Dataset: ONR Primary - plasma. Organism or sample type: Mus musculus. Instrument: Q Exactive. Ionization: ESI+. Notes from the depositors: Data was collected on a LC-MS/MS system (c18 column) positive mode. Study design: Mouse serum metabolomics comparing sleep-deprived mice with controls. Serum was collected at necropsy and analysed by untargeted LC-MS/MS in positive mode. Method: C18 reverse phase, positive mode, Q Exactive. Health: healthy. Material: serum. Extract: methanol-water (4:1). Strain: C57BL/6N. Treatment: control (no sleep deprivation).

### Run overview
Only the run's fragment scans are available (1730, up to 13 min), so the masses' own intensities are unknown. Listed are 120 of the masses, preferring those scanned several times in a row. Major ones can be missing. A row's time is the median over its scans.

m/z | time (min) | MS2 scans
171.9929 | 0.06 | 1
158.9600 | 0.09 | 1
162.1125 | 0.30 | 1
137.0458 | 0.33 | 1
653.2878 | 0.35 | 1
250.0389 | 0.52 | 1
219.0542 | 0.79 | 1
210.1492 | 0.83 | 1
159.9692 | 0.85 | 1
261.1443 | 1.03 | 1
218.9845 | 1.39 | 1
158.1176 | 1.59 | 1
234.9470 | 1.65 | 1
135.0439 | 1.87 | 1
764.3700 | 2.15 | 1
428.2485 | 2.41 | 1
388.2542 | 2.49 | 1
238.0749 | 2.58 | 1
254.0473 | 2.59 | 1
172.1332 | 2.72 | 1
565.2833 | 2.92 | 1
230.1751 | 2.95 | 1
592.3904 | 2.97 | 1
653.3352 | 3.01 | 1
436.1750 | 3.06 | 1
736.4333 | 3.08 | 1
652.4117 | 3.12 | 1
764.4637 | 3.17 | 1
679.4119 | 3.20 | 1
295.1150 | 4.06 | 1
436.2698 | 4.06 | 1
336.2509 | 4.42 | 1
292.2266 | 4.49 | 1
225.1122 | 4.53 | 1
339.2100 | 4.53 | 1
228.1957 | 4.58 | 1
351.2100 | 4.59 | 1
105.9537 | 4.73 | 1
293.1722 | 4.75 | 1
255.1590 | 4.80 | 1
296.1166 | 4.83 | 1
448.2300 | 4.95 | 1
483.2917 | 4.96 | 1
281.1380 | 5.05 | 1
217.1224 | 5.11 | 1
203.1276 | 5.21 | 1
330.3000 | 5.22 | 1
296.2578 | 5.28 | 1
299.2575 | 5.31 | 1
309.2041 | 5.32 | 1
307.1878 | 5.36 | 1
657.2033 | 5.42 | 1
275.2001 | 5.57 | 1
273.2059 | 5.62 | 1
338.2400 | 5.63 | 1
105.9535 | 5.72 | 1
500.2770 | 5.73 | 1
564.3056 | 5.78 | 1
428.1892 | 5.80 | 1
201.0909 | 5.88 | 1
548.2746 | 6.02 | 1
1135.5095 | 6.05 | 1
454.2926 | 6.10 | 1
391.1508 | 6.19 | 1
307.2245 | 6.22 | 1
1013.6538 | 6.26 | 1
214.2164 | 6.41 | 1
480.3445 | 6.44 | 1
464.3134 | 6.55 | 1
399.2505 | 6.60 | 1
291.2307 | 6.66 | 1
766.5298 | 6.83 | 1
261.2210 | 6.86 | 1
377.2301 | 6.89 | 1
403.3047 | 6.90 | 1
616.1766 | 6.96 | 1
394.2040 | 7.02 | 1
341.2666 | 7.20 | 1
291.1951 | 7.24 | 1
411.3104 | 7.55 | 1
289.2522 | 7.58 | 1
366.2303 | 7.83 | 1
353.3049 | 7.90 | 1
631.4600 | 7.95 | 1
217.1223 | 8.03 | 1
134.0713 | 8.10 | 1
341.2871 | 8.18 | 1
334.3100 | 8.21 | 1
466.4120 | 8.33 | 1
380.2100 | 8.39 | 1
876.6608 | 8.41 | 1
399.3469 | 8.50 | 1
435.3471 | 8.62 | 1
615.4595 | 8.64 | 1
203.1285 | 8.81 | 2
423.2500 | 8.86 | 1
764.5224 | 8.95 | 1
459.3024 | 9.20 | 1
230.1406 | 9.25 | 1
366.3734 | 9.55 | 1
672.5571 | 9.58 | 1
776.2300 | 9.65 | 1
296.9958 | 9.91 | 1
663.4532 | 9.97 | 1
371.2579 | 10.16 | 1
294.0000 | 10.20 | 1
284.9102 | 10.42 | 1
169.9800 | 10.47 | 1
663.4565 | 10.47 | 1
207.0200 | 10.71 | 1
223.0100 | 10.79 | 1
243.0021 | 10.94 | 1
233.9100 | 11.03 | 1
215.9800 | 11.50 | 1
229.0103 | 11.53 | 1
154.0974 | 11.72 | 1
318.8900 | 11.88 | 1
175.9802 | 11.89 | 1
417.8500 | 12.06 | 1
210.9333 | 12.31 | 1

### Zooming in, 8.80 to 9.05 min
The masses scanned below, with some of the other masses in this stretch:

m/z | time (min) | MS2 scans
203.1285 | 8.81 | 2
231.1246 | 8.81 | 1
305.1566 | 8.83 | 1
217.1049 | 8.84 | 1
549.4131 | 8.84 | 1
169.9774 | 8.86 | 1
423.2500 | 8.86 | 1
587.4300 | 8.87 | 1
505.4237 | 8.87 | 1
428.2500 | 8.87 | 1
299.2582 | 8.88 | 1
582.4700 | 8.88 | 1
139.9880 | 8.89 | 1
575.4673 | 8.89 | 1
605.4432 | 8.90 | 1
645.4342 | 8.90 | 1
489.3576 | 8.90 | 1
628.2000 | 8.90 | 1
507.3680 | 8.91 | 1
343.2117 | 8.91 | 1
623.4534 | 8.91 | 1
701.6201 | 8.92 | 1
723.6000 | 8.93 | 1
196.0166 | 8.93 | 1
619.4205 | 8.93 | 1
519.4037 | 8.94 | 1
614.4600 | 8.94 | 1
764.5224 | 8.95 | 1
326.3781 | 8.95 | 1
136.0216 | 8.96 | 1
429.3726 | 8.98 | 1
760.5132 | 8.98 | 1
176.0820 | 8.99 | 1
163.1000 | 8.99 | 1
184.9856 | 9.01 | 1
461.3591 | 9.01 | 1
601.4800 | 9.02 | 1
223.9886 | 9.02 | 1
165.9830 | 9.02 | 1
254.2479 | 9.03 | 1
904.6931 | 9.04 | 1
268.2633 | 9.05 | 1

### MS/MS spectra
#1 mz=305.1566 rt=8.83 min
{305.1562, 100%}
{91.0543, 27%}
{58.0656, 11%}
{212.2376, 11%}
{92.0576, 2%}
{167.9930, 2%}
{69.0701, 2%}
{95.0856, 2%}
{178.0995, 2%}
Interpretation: Fragments with one fitting formula: 95.0856 C7H11+, 91.0543 C7H7+, 69.0701 C5H9+, 58.0656 C3H8N+.

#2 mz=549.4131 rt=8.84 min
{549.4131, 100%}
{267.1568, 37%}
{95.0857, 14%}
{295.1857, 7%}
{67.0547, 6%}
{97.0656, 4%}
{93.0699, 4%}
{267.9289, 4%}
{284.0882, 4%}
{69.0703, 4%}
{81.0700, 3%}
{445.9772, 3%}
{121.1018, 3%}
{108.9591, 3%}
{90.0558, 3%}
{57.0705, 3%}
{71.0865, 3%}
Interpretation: Fragments with one fitting formula: 95.0857 C7H11+, 93.0699 C7H9+, 81.0700 C6H9+, 69.0703 C5H9+, 67.0547 C5H7+.

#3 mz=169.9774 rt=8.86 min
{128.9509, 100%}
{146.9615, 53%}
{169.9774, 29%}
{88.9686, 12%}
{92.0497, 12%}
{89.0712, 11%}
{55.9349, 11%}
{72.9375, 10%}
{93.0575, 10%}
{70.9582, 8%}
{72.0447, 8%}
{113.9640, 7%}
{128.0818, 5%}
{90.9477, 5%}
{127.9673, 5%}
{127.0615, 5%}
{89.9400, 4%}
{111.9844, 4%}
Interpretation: Likely inorganic or metal-containing ion.

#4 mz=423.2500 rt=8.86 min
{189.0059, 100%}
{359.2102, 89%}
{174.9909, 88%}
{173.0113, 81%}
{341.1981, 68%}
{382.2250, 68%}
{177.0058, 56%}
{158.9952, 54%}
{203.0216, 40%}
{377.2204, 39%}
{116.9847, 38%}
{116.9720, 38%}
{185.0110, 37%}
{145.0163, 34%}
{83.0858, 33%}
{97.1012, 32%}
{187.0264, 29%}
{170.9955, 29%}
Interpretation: Fragments with one fitting formula: 97.1012 C7H13+, 83.0858 C6H11+.

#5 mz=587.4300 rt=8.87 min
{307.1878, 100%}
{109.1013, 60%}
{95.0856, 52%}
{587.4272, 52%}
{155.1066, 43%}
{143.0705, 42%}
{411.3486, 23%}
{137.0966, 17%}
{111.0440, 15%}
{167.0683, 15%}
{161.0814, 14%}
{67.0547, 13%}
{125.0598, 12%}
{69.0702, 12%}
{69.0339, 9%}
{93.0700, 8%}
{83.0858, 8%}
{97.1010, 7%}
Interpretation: Fragments with one fitting formula: 161.0814 C7H13O4+, 155.1066 C9H15O2+, 143.0705 C7H11O3+, 137.0966 C9H13O+, 125.0598 C7H9O2+, 111.0440 C6H7O2+, 109.1013 C8H13+, 97.1010 C7H13+, 95.0856 C7H11+, 93.0700 C7H9+, 83.0858 C6H11+, 69.0702 C5H9+, 69.0339 C4H5O+, 67.0547 C5H7+.

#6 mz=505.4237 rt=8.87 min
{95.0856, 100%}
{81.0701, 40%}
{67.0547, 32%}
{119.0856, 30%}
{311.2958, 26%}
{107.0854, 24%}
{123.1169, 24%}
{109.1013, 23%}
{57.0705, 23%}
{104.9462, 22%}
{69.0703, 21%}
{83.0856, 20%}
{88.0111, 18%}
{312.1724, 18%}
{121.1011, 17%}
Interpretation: Tentative formulas, best first: C32H57O4+ 0.41. Fragments with one fitting formula: 123.1169 C9H15+, 121.1011 C9H13+, 119.0856 C9H11+, 109.1013 C8H13+, 107.0854 C8H11+, 95.0856 C7H11+, 83.0856 C6H11+, 81.0701 C6H9+, 69.0703 C5H9+, 67.0547 C5H7+.

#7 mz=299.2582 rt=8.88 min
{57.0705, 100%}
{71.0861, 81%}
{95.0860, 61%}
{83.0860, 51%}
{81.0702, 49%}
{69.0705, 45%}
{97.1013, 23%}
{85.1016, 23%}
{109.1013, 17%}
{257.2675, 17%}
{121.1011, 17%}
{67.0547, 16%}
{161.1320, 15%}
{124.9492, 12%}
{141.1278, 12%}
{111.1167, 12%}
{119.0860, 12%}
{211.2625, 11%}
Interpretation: Likely the lipid MG 15:0 (C18H36O4, [M+H-H2O]+).
Fragment ions: m/z 57.0705 C4H9+; m/z 67.0547 C5H7+; m/z 69.0705 C5H9+; m/z 71.0861 C5H11+; m/z 81.0702 C6H9+; m/z 83.0860 C6H11+; m/z 85.1016 C6H13+; m/z 95.0860 C7H11+; m/z 97.1013 C7H13+; m/z 109.1013 C8H13+ (loss of C10H22O3); m/z 111.1167 C8H15+ (loss of C10H20O3); m/z 119.0860 C9H11+; m/z 121.1011 C9H13+; m/z 141.1278 C9H17O+ (loss of C9H18O2); m/z 161.1320 C12H17+

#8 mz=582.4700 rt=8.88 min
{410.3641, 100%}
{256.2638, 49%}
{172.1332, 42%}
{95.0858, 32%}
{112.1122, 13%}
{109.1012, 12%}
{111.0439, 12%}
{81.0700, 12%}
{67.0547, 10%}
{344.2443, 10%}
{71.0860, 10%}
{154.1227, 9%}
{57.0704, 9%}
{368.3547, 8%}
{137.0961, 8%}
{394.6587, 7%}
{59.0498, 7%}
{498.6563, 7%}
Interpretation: Fragments with one fitting formula: 172.1332 C9H18NO2+, 154.1227 C9H16NO+, 137.0961 C9H13O+, 112.1122 C7H14N+, 111.0439 C6H7O2+, 109.1012 C8H13+, 95.0858 C7H11+, 81.0700 C6H9+, 71.0860 C5H11+, 67.0547 C5H7+, 57.0704 C4H9+.

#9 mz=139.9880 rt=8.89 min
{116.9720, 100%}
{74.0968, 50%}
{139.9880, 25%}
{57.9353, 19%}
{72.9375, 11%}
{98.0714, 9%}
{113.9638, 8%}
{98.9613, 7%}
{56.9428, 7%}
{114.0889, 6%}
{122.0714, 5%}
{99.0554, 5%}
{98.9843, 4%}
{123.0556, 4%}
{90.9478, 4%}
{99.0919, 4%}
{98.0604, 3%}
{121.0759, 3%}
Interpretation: Unassigned.

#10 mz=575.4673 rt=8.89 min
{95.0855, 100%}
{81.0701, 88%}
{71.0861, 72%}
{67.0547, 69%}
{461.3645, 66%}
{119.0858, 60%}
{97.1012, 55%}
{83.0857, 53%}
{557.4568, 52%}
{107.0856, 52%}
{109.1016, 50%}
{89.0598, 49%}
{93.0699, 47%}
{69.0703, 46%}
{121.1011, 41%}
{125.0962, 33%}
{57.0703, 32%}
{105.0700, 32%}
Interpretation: Best ion formula, uncertain: C36H63O5+.
Fragment ions: m/z 57.0703 C4H9+; m/z 67.0547 C5H7+; m/z 69.0703 C5H9+; m/z 71.0861 C5H11+; m/z 81.0701 C6H9+; m/z 83.0857 C6H11+; m/z 93.0699 C7H9+; m/z 95.0855 C7H11+; m/z 97.1012 C7H13+; m/z 105.0700 C8H9+; m/z 107.0856 C8H11+; m/z 109.1016 C8H13+; m/z 119.0858 C9H11+; m/z 121.1011 C9H13+; m/z 125.0962 C8H13O+; m/z 557.4568 C36H61O4+ (loss of H2O)

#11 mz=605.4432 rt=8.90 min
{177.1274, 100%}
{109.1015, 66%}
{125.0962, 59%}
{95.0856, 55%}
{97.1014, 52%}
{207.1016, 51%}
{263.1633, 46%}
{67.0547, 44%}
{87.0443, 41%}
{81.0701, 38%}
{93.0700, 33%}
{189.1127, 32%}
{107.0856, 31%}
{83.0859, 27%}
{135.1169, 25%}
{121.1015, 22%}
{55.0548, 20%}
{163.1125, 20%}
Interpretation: Tentative formulas, best first: C35H62N2O4P+ 0.12. Fragments with one fitting formula: 135.1169 C10H15+, 125.0962 C8H13O+, 121.1015 C9H13+, 109.1015 C8H13+, 107.0856 C8H11+, 97.1014 C7H13+, 95.0856 C7H11+, 93.0700 C7H9+, 87.0443 C4H7O2+, 83.0859 C6H11+, 81.0701 C6H9+, 67.0547 C5H7+, 55.0548 C4H7+.

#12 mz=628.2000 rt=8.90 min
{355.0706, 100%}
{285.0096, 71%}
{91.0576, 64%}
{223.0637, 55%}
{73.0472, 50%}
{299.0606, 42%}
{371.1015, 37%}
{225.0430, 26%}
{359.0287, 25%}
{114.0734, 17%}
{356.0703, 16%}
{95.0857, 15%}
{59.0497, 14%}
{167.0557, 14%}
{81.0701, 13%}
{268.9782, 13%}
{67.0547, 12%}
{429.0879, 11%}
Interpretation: Likely siloxane background ion.

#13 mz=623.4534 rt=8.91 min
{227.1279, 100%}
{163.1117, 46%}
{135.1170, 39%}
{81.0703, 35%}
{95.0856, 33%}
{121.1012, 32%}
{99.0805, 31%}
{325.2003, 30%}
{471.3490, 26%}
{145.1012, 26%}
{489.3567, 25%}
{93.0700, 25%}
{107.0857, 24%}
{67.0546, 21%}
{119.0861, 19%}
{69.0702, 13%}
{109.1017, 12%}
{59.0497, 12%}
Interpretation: Best ion formula, uncertain: C36H63O8+.
Fragment ions: m/z 59.0497 C3H7O+; m/z 67.0546 C5H7+; m/z 69.0702 C5H9+; m/z 81.0703 C6H9+; m/z 93.0700 C7H9+; m/z 95.0856 C7H11+; m/z 99.0805 C6H11O+; m/z 107.0857 C8H11+; m/z 109.1017 C8H13+; m/z 119.0861 C9H11+; m/z 121.1012 C9H13+; m/z 135.1170 C10H15+; m/z 145.1012 C11H13+; m/z 163.1117 C11H15O+; m/z 227.1279 C12H19O4+; m/z 325.2003 C18H29O5+; m/z 489.3567 C30H49O5+ (loss of C6H14O3)

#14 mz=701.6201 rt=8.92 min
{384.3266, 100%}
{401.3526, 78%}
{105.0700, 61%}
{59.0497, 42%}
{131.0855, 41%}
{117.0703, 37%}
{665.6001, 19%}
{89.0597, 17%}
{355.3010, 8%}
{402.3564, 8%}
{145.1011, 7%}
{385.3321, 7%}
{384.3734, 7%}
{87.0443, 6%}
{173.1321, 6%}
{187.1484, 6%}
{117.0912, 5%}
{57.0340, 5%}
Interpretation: Best ion formula, uncertain: C44H81N2O4+.
Fragment ions: m/z 57.0340 C3H5O+; m/z 59.0497 C3H7O+; m/z 87.0443 C4H7O2+; m/z 105.0700 C8H9+; m/z 117.0703 C9H9+; m/z 117.0912 C6H13O2+; m/z 131.0855 C10H11+; m/z 145.1011 C11H13+; m/z 173.1321 C13H17+; m/z 187.1484 C14H19+; m/z 384.3266 C26H42NO+; m/z 401.3526 C26H45N2O+; m/z 665.6001 C44H77N2O2+ (loss of 2 H2O)
Ranked candidates for C44H80N2O4 [M+H]+: 0.32 CCCCCCC(O)CCCCCCCCCCC(=O)NCc1cccc(CNC(=O)CCCCCCCCCCC(O)CCCCCC)c1; 0.08 CCCCCCC(O)CCCCCCCCCCC(=O)NCc1ccc(CNC(=O)CCCCCCCCCCC(O)CCCCCC)cc1; 0.03 CCC(O)CCCCCCCCCCCCCCC(=O)NCc1cccc(CNC(=O)CCCCCCCCCCCCCCC(O)CC)c1; 0.03 CCCC(O)CCCCCCCCCCCCCC(=O)NCc1cccc(CNC(=O)CCCCCCCCCCCCCC(O)CCC)c1; 0.54 none of these

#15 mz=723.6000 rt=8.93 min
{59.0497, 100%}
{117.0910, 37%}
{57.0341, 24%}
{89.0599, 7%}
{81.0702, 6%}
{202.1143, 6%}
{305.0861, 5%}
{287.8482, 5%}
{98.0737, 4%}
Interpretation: Fragments with one fitting formula: 117.0910 C6H13O2+, 89.0599 C4H9O2+, 81.0702 C6H9+, 59.0497 C3H7O+.

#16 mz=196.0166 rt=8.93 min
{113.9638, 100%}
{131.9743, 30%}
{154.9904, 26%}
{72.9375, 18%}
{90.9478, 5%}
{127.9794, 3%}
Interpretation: Likely inorganic or metal-containing ion.

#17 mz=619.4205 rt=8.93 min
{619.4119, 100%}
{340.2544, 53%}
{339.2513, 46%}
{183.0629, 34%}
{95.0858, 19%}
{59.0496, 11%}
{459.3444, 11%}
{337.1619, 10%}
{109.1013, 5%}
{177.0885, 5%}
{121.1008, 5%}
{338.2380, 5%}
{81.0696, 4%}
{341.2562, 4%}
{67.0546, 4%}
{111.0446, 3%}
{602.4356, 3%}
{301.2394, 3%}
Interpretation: Fragments with one fitting formula: 121.1008 C9H13+, 111.0446 C6H7O2+, 109.1013 C8H13+, 95.0858 C7H11+, 81.0696 C6H9+, 67.0546 C5H7+, 59.0496 C3H7O+.

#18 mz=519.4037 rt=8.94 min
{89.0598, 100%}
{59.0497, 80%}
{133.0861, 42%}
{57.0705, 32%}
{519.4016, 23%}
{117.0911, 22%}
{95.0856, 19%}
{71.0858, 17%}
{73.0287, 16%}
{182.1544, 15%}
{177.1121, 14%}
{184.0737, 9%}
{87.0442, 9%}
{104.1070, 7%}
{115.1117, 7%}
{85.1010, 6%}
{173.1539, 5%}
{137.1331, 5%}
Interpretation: Best ion formula, uncertain: C32H55O5+.
Fragment ions: m/z 57.0705 C4H9+; m/z 59.0497 C3H7O+; m/z 71.0858 C5H11+; m/z 73.0287 C3H5O2+; m/z 85.1010 C6H13+; m/z 87.0442 C4H7O2+; m/z 95.0856 C7H11+; m/z 115.1117 C7H15O+; m/z 117.0911 C6H13O2+; m/z 137.1331 C10H17+; m/z 173.1539 C10H21O2+; m/z 519.4016 C32H55O5+ precursor

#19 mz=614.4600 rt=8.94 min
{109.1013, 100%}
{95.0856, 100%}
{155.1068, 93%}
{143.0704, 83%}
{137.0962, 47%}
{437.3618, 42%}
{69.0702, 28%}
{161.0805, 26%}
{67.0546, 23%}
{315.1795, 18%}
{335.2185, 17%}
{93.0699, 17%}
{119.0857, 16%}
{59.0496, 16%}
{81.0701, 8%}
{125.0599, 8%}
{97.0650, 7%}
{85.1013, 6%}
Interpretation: C34H64NO8+; most likely C34H60O8 as [M+NH4]+. No structure assigned.
Fragment ions: m/z 59.0496 C3H7O+; m/z 67.0546 C5H7+; m/z 69.0702 C5H9+; m/z 81.0701 C6H9+; m/z 85.1013 C6H13+; m/z 93.0699 C7H9+; m/z 95.0856 C7H11+; m/z 97.0650 C6H9O+; m/z 109.1013 C8H13+; m/z 119.0857 C9H11+; m/z 125.0599 C7H9O2+; m/z 137.0962 C9H13O+; m/z 143.0704 C7H11O3+; m/z 155.1068 C9H15O2+; m/z 161.0805 C7H13O4+; m/z 315.1795 C16H27O6+; m/z 437.3618 C27H49O4+ (loss of C7H15NO4)

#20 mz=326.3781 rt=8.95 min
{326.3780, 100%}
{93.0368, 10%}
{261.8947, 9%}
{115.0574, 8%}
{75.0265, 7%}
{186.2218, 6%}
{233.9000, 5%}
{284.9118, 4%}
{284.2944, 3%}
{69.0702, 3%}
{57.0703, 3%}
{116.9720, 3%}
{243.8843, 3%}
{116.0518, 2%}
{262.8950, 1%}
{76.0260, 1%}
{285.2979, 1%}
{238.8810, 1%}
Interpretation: Best ion formula, uncertain: C22H48N+. This scan alone may not settle the call.

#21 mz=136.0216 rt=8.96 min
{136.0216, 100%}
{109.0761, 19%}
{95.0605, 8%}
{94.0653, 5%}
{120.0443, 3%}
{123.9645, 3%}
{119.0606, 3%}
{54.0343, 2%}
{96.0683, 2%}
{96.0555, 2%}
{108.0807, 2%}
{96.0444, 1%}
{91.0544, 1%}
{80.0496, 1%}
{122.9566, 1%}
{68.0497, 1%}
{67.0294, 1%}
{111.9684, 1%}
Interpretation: Best ion formula, uncertain: C7H6NS+. This spectrum alone may not be enough to confirm it.

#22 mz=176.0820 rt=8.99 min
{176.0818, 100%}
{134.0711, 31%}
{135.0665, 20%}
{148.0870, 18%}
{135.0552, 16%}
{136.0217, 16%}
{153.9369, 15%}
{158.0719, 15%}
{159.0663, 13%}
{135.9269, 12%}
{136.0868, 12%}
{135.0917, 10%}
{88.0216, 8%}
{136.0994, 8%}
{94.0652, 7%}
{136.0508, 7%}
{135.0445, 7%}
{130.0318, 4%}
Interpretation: The ion is C9H10N3O+.

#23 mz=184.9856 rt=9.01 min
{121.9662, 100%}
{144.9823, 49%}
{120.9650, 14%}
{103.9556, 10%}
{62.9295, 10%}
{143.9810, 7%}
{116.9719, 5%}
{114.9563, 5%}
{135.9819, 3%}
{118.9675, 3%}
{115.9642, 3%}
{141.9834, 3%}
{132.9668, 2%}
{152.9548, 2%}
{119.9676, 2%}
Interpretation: Likely inorganic or metal-containing ion.

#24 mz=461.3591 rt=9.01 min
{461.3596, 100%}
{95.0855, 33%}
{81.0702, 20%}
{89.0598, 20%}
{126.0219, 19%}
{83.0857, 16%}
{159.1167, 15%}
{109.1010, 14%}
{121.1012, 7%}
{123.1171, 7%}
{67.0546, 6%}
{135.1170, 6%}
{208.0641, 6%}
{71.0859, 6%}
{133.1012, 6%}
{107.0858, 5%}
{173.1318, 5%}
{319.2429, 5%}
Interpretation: Best ion formula, uncertain: C27H50NaO4+.
Fragment ions: m/z 67.0546 C5H7+; m/z 71.0859 C5H11+; m/z 81.0702 C6H9+; m/z 83.0857 C6H11+; m/z 95.0855 C7H11+; m/z 107.0858 C8H11+; m/z 109.1010 C8H13+; m/z 121.1012 C9H13+; m/z 123.1171 C9H15+; m/z 133.1012 C10H13+; m/z 135.1170 C10H15+; m/z 159.1167 C12H15+; m/z 173.1318 C13H17+; m/z 461.3596 C27H50NaO4+ precursor

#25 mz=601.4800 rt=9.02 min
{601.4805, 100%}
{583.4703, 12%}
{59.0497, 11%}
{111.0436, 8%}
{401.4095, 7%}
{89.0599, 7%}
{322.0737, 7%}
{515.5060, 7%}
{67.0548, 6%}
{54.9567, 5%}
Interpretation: Best ion formula, uncertain: C36H66NaO5+. This scan alone may not settle the call.
Fragment ions: m/z 59.0497 C3H7O+; m/z 67.0548 C5H7+; m/z 111.0436 C6H7O2+; m/z 583.4703 C36H64NaO4+ (loss of H2O); m/z 601.4805 C36H66NaO5+ precursor

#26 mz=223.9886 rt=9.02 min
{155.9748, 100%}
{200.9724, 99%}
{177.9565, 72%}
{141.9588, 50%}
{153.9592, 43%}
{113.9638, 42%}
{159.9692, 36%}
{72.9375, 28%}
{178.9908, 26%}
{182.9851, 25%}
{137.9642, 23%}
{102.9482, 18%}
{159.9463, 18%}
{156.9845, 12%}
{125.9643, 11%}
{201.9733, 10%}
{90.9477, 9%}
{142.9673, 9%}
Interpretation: Likely inorganic or metal-containing ion.

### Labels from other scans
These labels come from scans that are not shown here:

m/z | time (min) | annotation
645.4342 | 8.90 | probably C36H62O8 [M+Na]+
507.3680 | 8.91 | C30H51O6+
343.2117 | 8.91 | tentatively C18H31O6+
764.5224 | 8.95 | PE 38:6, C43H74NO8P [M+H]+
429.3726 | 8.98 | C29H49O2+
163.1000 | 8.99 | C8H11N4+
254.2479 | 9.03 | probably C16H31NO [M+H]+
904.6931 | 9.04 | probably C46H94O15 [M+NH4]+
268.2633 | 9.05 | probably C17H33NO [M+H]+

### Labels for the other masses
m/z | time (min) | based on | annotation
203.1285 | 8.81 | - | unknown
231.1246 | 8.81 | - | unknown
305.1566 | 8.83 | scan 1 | unknown
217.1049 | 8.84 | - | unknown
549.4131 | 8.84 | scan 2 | unknown
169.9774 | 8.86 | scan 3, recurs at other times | probably an inorganic or metal-containing ion (perhaps background, or a peak's tail)
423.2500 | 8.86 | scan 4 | unknown
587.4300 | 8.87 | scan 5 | unknown
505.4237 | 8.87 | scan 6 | unknown
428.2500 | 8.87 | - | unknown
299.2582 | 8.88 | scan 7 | likely MG 15:0, C18H36O4 [M+H-H2O]+
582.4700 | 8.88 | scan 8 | unknown
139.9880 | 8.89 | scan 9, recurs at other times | unknown (perhaps background, or a peak's tail)
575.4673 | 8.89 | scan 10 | tentatively C36H63O5+
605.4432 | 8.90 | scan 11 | unknown
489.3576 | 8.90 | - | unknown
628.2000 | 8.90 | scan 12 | probably a siloxane background ion
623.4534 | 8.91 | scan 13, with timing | probably [M+H]+ of the molecule that gives 645.4342 (C36H62O8)
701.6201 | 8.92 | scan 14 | tentatively C44H81N2O4+
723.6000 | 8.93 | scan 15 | unknown
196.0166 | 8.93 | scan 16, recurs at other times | probably an inorganic or metal-containing ion (perhaps background, or a peak's tail)
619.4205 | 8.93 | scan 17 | unknown
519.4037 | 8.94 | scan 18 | tentatively C32H55O5+
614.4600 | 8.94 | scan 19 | probably C34H60O8 [M+NH4]+
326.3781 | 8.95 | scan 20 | tentatively C22H48N+
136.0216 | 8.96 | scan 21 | tentatively C7H6NS+
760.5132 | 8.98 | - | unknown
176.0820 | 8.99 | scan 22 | probably C9H10N3O+
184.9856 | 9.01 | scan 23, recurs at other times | probably an inorganic or metal-containing ion (perhaps background, or a peak's tail)
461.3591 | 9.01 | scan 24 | tentatively C27H50NaO4+
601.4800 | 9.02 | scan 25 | tentatively C36H66NaO5+
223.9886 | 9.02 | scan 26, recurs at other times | probably an inorganic or metal-containing ion (perhaps background, or a peak's tail)
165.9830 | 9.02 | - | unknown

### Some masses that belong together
- At 8.90 min, 2 masses probably come from one molecule, C36H62O8: 645.4342 [M+Na]+ and 623.4534 [M+H]+.